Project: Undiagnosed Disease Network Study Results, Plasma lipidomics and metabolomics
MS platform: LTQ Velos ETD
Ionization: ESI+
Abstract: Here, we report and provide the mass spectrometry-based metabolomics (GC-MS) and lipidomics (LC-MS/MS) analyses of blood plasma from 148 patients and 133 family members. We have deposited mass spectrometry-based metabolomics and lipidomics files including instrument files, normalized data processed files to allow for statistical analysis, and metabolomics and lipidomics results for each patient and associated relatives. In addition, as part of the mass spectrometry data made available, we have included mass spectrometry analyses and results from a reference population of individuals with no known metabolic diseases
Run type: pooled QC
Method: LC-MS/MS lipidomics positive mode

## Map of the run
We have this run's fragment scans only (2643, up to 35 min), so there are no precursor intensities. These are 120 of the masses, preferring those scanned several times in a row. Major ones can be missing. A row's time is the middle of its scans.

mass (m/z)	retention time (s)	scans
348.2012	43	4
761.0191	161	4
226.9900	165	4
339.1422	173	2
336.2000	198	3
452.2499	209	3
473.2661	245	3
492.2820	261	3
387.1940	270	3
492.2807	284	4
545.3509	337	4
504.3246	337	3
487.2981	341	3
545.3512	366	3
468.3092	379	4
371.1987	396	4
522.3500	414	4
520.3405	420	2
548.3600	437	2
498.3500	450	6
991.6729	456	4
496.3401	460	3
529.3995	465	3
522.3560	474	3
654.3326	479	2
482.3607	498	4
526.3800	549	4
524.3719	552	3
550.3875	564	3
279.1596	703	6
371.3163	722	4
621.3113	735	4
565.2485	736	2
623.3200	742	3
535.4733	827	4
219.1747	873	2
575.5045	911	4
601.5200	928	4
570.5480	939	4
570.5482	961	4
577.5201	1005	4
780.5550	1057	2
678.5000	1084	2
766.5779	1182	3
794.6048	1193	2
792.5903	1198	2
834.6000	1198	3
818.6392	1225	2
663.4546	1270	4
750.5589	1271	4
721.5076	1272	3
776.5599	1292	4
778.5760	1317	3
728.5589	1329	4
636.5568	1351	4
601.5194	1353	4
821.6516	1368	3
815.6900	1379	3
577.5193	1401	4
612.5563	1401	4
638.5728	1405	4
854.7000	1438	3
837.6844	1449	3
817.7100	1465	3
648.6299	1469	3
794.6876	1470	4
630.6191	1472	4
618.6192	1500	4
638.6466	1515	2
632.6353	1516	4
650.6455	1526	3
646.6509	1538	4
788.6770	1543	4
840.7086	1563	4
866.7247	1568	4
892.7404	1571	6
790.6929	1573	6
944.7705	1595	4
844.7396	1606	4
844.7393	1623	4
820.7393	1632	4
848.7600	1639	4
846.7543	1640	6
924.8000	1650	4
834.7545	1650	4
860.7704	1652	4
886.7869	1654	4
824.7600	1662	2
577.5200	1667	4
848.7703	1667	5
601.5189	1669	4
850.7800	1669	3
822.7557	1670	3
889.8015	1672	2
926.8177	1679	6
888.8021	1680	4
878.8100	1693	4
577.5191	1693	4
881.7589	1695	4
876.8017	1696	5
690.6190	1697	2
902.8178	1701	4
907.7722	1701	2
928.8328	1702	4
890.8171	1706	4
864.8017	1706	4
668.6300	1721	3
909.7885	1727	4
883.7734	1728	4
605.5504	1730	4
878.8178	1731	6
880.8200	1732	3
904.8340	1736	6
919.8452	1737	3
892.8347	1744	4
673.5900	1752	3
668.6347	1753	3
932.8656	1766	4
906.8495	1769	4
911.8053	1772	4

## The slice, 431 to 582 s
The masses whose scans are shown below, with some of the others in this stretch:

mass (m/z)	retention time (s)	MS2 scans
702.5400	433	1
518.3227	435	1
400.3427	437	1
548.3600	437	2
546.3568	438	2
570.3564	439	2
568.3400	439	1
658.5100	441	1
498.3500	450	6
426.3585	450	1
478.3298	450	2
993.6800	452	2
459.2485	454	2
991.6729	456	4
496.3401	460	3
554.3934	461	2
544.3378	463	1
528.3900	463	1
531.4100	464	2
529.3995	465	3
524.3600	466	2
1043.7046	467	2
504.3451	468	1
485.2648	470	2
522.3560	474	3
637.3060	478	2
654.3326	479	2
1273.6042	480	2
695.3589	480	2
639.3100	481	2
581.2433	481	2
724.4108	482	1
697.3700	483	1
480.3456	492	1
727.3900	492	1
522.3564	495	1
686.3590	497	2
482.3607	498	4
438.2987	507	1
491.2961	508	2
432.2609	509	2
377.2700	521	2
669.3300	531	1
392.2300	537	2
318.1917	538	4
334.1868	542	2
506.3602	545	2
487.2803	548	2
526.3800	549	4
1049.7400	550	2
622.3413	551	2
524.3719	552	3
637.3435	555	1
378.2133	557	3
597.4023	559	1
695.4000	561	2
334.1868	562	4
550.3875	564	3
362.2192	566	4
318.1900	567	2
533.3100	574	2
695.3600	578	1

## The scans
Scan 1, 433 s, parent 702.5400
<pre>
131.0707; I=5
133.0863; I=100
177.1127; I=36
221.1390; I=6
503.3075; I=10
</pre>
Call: C35H76NO12+; most likely C35H72O12 as [M+NH4]+. No structure assigned.
Fragment ions:
- 131.0707 C6H11O3+
- 133.0863 C6H13O3+
- 177.1127 C8H17O4+
- 221.1390 C10H21O5+
- 503.3075 C22H47O12+ loss of C13H29N
Structure candidates for C35H72O12 [M+NH4]+, most likely first:
- 26% CCCCCCCCCCCCCOCCOCCOCCOCCOCCOCCOCCOCCOCCOCCOCCO
- 11% CC(C)CCCCCCCCCCOCCOCCOCCOCCOCCOCCOCCOCCOCCOCCOCCO
- 63% something else

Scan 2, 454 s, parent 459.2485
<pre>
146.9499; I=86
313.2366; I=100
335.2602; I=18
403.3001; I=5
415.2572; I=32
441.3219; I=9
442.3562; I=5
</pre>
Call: C21H41NaO7P+; most likely C21H41O7P as [M+Na]+. No structure assigned. This scan alone may not settle the call.
Fragment ions:
- 415.2572 C20H41NaO5P+ loss of CO2
Structure candidates for C21H41O7P [M+Na]+, most likely first:
- 18% C=COP(=O)(O)OCC(O)COC(=O)CCCCCCCCCCCCCCC
- 7% CCCCCCCCCCCCCCCC(=O)OCC(O)COP1(=O)OCCO1 (in silico)
- 75% something else

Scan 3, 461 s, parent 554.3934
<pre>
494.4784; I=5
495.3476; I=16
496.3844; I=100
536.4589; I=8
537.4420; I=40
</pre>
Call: Tentative composition C26H57N3O7P+. This scan alone may not settle the call.

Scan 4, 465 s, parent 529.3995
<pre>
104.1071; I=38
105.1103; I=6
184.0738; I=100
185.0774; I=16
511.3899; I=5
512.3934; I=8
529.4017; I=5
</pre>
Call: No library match. Ranked ion formulas (unconfirmed): C25H58N2O7P+ 0.36. Fragments with one fitting formula: 104.1071 C5H14NO+. Commonly read as 104.1071 (choline), though other structures fit.

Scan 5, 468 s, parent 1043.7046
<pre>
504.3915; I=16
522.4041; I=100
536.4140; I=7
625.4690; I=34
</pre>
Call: The ion is C52H105N2O14P2+. This scan alone may not settle the call. Much of the strong signal is not assigned to this ion.

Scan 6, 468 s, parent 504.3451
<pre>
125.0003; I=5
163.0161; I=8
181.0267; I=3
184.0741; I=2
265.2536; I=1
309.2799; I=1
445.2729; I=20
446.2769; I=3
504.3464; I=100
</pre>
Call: [M+H]+ of LPC O-18:3, C26H50NO6P.
Fragment ions:
- 125.0003 C2H6O4P+
- 163.0161 C5H8O4P+
- 181.0267 C5H10O5P+
- 184.0741 C5H15NO4P+
- 265.2536 C18H33O+
- 309.2799 C20H37O2+ loss of C6H14NO4P
- 445.2729 C23H42O6P+ loss of C3H9N
- 504.3464 precursor

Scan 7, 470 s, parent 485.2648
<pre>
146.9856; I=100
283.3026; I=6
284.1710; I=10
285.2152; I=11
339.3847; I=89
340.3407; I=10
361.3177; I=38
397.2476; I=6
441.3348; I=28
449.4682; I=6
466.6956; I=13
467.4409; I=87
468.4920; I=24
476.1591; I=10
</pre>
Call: The ion is C23H43NaO7P+. This scan alone may not settle the call.

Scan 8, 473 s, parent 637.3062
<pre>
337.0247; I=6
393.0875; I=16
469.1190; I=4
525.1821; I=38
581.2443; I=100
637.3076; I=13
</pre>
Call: Tentative composition C33H51O8P2+. This ion alone may not settle the call.
Fragment ions:
- 337.0247 C11H15O8P2+
- 393.0875 C15H23O8P2+
- 469.1190 C21H27O8P2+ loss of C12H24
- 525.1821 C25H35O8P2+ loss of C8H16
- 581.2443 C29H43O8P2+ loss of C4H8
- 637.3076 precursor

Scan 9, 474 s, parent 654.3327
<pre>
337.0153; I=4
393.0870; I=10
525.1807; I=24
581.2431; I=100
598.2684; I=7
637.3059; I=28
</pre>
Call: Tentative composition C33H54NO8P2+.
Fragment ions:
- 393.0870 C15H23O8P2+
- 525.1807 C25H35O8P2+ loss of C8H19N
- 581.2431 C29H43O8P2+ loss of C4H11N
- 598.2684 C29H46NO8P2+ loss of C4H8
- 637.3059 C33H51O8P2+ loss of NH3
Structure candidates for C33H50O8P2 [M+NH4]+, most likely first:
- 33% CC(C)(C)c1ccc(OP2(=O)OCC3(CO2)COP(=O)(Oc2ccc(C(C)(C)C)cc2C(C)(C)C)OC3)c(C(C)(C)C)c1
- 67% something else

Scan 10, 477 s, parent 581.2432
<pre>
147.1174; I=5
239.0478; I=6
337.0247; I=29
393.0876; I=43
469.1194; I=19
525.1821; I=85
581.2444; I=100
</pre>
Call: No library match. Ranked ion formulas (unconfirmed): C23H42NaO15+ 0.11. Losses from the precursor: C4H8 to 525.1821. Fragments with one fitting formula: 147.1174 C11H15+.

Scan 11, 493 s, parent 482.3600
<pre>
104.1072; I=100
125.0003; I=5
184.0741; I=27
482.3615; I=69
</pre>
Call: Probably LPC O-16:0, C24H52NO6P, as [M+H]+.
Fragment ions:
- 104.1072 C5H14NO+
- 125.0003 C2H6O4P+
- 184.0741 C5H15NO4P+
- 482.3615 precursor

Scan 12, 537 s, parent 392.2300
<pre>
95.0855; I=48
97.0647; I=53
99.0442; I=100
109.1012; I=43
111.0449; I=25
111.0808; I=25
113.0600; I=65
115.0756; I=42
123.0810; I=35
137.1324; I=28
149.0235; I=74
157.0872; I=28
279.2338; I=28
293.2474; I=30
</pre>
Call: Tentative composition C18H34NO8+. This scan alone may not settle the call.
Fragment ions:
- 95.0855 C7H11+
- 97.0647 C6H9O+
- 99.0442 C5H7O2+
- 109.1012 C8H13+
- 111.0449 C6H7O2+
- 111.0808 C7H11O+
- 113.0600 C6H9O2+
- 115.0756 C6H11O2+
- 123.0810 C8H11O+
- 137.1324 C10H17+
- 149.0235 C8H5O3+
- 157.0872 C8H13O3+

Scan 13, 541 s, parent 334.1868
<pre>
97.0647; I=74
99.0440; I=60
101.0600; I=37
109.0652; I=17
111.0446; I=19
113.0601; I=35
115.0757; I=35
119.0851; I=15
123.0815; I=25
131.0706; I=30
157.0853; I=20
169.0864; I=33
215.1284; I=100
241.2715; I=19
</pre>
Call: Tentative composition C15H28NO7+. This spectrum alone may not be enough to confirm it.
Fragment ions:
- 97.0647 C6H9O+
- 99.0440 C5H7O2+
- 101.0600 C5H9O2+
- 109.0652 C7H9O+
- 111.0446 C6H7O2+
- 113.0601 C6H9O2+
- 115.0757 C6H11O2+
- 119.0851 C9H11+
- 123.0815 C8H11O+
- 131.0706 C6H11O3+
- 157.0853 C8H13O3+ loss of C7H15NO4
- 169.0864 C9H13O3+ loss of C6H15NO4
- 215.1284 C11H19O4+ loss of C4H9NO3

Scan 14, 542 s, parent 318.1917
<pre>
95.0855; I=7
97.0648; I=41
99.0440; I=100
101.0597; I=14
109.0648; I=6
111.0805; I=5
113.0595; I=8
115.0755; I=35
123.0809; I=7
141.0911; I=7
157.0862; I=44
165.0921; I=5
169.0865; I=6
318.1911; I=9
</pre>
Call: C15H28NO6+; most likely C15H24O6 as [M+NH4]+. No structure assigned.
Fragment ions:
- 95.0855 C7H11+
- 97.0648 C6H9O+
- 99.0440 C5H7O2+
- 101.0597 C5H9O2+
- 109.0648 C7H9O+
- 111.0805 C7H11O+
- 113.0595 C6H9O2+
- 115.0755 C6H11O2+
- 123.0809 C8H11O+ loss of C7H17NO5
- 141.0911 C8H13O2+ loss of C7H15NO4
- 157.0862 C8H13O3+ loss of C7H15NO3
- 165.0921 C10H13O2+
- 169.0865 C9H13O3+ loss of C6H15NO3
- 318.1911 precursor
Structure candidates for C15H24O6 [M+NH4]+, most likely first:
- 11% CC=COC1C(C2COC(C)(C)O2)OC2OC(C)(C)OC21
- 89% something else

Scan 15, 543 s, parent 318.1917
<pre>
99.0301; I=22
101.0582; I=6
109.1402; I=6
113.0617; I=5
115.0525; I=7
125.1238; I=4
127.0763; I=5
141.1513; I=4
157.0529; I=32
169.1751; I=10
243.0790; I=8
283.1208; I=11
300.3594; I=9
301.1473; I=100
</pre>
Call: The ion is C15H28NO6+. This scan alone may not settle the call. Much of the strong signal is not assigned to this ion.

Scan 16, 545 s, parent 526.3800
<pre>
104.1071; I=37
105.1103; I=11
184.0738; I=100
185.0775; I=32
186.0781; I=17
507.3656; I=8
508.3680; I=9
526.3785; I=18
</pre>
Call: Tentative composition C26H55NO7P+. The selected precursor is its M+2 isotope peak.

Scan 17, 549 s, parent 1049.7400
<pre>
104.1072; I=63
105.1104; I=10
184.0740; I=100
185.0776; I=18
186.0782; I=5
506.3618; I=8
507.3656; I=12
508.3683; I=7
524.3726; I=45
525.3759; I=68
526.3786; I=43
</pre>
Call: Tentative composition C52H109N2O14P2+. The selected precursor is its M+2 isotope peak.

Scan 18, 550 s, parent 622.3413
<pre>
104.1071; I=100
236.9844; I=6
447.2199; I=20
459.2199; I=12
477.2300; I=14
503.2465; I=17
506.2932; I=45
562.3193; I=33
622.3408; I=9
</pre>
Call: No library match. No formula scored well. Losses from the precursor: C2H4O2 to 562.3193. Fragments with one fitting formula: 104.1071 C5H14NO+. Commonly read as 104.1071 (choline), though other structures fit.

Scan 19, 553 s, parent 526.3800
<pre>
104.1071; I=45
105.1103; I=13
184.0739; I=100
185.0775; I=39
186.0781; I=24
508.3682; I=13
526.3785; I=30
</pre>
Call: Tentative composition C26H55NO7P+. The selected precursor is its M+2 isotope peak.

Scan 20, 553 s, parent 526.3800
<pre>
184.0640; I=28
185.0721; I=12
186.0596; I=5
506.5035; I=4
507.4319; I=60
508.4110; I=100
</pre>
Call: Tentative composition C26H55NO7P+. The selected precursor is its M+2 isotope peak.

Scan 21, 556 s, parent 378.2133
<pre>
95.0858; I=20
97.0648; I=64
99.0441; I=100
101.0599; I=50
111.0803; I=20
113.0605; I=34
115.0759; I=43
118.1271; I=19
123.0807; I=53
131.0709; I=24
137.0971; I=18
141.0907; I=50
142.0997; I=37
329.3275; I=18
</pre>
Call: Tentative composition C17H32NO8+. This spectrum alone may not be enough to confirm it.
Fragment ions:
- 95.0858 C7H11+
- 97.0648 C6H9O+
- 99.0441 C5H7O2+
- 101.0599 C5H9O2+
- 111.0803 C7H11O+
- 113.0605 C6H9O2+
- 115.0759 C6H11O2+
- 123.0807 C8H11O+
- 131.0709 C6H11O3+
- 137.0971 C9H13O+
- 141.0907 C8H13O2+

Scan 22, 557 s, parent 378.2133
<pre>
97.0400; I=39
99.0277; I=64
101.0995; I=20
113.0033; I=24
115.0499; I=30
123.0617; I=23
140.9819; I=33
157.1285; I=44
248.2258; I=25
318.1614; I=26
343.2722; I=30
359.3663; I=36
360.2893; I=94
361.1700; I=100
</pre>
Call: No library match. No formula scored well. Fragments with one fitting formula: 115.0499 C4H7N2O2+, 97.0400 C4H5N2O+.

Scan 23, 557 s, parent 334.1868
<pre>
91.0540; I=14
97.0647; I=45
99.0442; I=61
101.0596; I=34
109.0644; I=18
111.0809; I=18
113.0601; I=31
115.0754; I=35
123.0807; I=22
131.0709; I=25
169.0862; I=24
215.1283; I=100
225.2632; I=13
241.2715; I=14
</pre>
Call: Tentative composition C15H28NO7+. This spectrum alone may not be enough to confirm it.
Fragment ions:
- 91.0540 C7H7+
- 97.0647 C6H9O+
- 99.0442 C5H7O2+
- 101.0596 C5H9O2+
- 109.0644 C7H9O+
- 111.0809 C7H11O+
- 113.0601 C6H9O2+
- 115.0754 C6H11O2+
- 123.0807 C8H11O+
- 131.0709 C6H11O3+
- 169.0862 C9H13O3+ loss of C6H15NO4
- 215.1283 C11H19O4+ loss of C4H9NO3

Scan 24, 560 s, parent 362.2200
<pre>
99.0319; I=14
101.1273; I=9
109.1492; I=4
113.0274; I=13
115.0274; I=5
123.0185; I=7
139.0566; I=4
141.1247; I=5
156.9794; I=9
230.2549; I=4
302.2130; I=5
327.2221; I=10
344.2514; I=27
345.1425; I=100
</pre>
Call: The ion is C17H32NO7+. This scan alone may not settle the call. Much of the strong signal is not assigned to this ion.

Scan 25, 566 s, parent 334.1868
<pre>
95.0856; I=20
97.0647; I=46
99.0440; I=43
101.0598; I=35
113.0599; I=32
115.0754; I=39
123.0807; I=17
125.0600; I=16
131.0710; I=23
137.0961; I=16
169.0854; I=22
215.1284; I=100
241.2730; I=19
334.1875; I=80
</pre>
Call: Tentative composition C15H28NO7+. This spectrum alone may not be enough to confirm it.
Fragment ions:
- 95.0856 C7H11+
- 97.0647 C6H9O+
- 99.0440 C5H7O2+
- 101.0598 C5H9O2+
- 113.0599 C6H9O2+
- 115.0754 C6H11O2+
- 123.0807 C8H11O+
- 125.0600 C7H9O2+
- 131.0710 C6H11O3+
- 137.0961 C9H13O+ loss of C6H15NO6
- 169.0854 C9H13O3+ loss of C6H15NO4
- 215.1284 C11H19O4+ loss of C4H9NO3
- 334.1875 precursor

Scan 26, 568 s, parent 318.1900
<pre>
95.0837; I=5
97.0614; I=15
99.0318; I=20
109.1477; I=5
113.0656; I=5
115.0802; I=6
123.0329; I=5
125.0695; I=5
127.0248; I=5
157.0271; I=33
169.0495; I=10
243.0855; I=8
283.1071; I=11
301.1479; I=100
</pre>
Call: The ion is C15H28NO6+. This scan alone may not settle the call. Much of the strong signal is not assigned to this ion.

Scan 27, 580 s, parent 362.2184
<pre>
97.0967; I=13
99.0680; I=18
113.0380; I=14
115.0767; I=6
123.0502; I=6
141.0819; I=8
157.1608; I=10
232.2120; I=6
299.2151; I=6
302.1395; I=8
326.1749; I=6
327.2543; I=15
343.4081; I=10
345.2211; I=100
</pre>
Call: Tentative composition C17H32NO7+. This scan alone may not settle the call. Much of the strong signal is not assigned to this ion.

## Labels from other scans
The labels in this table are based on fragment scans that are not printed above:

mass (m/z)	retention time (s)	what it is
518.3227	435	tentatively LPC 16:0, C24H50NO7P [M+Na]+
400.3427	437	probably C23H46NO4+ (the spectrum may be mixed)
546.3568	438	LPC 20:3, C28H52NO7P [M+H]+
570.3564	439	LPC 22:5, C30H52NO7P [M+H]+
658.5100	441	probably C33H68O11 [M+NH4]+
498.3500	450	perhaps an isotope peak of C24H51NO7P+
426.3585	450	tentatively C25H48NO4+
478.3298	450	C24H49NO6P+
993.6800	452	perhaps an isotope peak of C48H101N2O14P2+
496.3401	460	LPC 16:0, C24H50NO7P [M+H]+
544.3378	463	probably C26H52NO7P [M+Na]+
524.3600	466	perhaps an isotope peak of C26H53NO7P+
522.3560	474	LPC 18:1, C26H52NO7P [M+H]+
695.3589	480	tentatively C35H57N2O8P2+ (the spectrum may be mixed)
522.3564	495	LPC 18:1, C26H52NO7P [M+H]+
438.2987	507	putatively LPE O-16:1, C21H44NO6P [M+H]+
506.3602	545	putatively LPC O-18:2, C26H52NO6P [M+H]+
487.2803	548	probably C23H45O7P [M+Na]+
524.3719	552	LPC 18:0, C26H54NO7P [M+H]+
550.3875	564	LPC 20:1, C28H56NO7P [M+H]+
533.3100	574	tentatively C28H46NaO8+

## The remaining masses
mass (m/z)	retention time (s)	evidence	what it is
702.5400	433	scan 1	probably C35H72O12 [M+NH4]+
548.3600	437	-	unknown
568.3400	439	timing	probably [M+Na]+ of the molecule that gives 546.3568 (LPC 20:3)
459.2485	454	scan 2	probably C21H41O7P [M+Na]+
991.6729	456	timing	probably [2M+H]+ of the molecule that gives 496.3401 (LPC 16:0)
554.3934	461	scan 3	tentatively C26H57N3O7P+
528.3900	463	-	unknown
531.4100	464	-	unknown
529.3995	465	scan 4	unknown
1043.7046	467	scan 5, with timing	probably [2M+H]+ of the molecule that gives 544.3378 (C26H52NO7P)
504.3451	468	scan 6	LPC O-18:3, C26H50NO6P [M+H]+
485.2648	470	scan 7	probably C23H43NaO7P+
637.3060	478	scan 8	tentatively C33H51O8P2+
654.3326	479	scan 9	tentatively C33H54NO8P2+
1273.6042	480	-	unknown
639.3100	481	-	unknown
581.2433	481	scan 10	unknown
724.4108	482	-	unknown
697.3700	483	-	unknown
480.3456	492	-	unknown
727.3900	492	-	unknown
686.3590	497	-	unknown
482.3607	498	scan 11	likely LPC O-16:0, C24H52NO6P [M+H]+
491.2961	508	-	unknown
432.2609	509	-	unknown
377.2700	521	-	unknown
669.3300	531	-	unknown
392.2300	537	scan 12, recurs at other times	tentatively C18H34NO8+ (perhaps background, or a peak's tail)
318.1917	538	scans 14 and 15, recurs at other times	probably C15H24O6 [M+NH4]+ (perhaps background, or a peak's tail)
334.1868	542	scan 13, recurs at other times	tentatively C15H28NO7+ (perhaps background, or a peak's tail)
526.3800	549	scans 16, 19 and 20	perhaps an isotope peak of C26H55NO7P+
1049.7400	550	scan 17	perhaps an isotope peak of C52H109N2O14P2+
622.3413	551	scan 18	unknown
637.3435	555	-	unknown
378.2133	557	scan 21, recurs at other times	tentatively C17H32NO8+ (perhaps background, or a peak's tail)
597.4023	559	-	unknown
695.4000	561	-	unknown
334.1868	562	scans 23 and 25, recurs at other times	tentatively C15H28NO7+ (perhaps background, or a peak's tail)
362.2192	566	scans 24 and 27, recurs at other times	probably C17H32NO7+ (the spectrum may be mixed) (perhaps background, or a peak's tail)
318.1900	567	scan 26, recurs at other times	probably C15H28NO6+ (the spectrum may be mixed) (perhaps background, or a peak's tail)
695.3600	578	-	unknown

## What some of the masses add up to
- At 438 s, 2 masses probably come from one molecule, LPC 20:3 (C28H52NO7P): 546.3568 [M+H]+ and 568.3400 [M+Na]+.
- At 460 s, 2 masses probably come from one molecule, LPC 16:0 (C24H50NO7P): 496.3401 [M+H]+ and 991.6729 [2M+H]+.
- At 463 s, 2 masses probably come from one molecule, C26H52NO7P: 544.3378 [M+Na]+ and 1043.7046 [2M+H]+.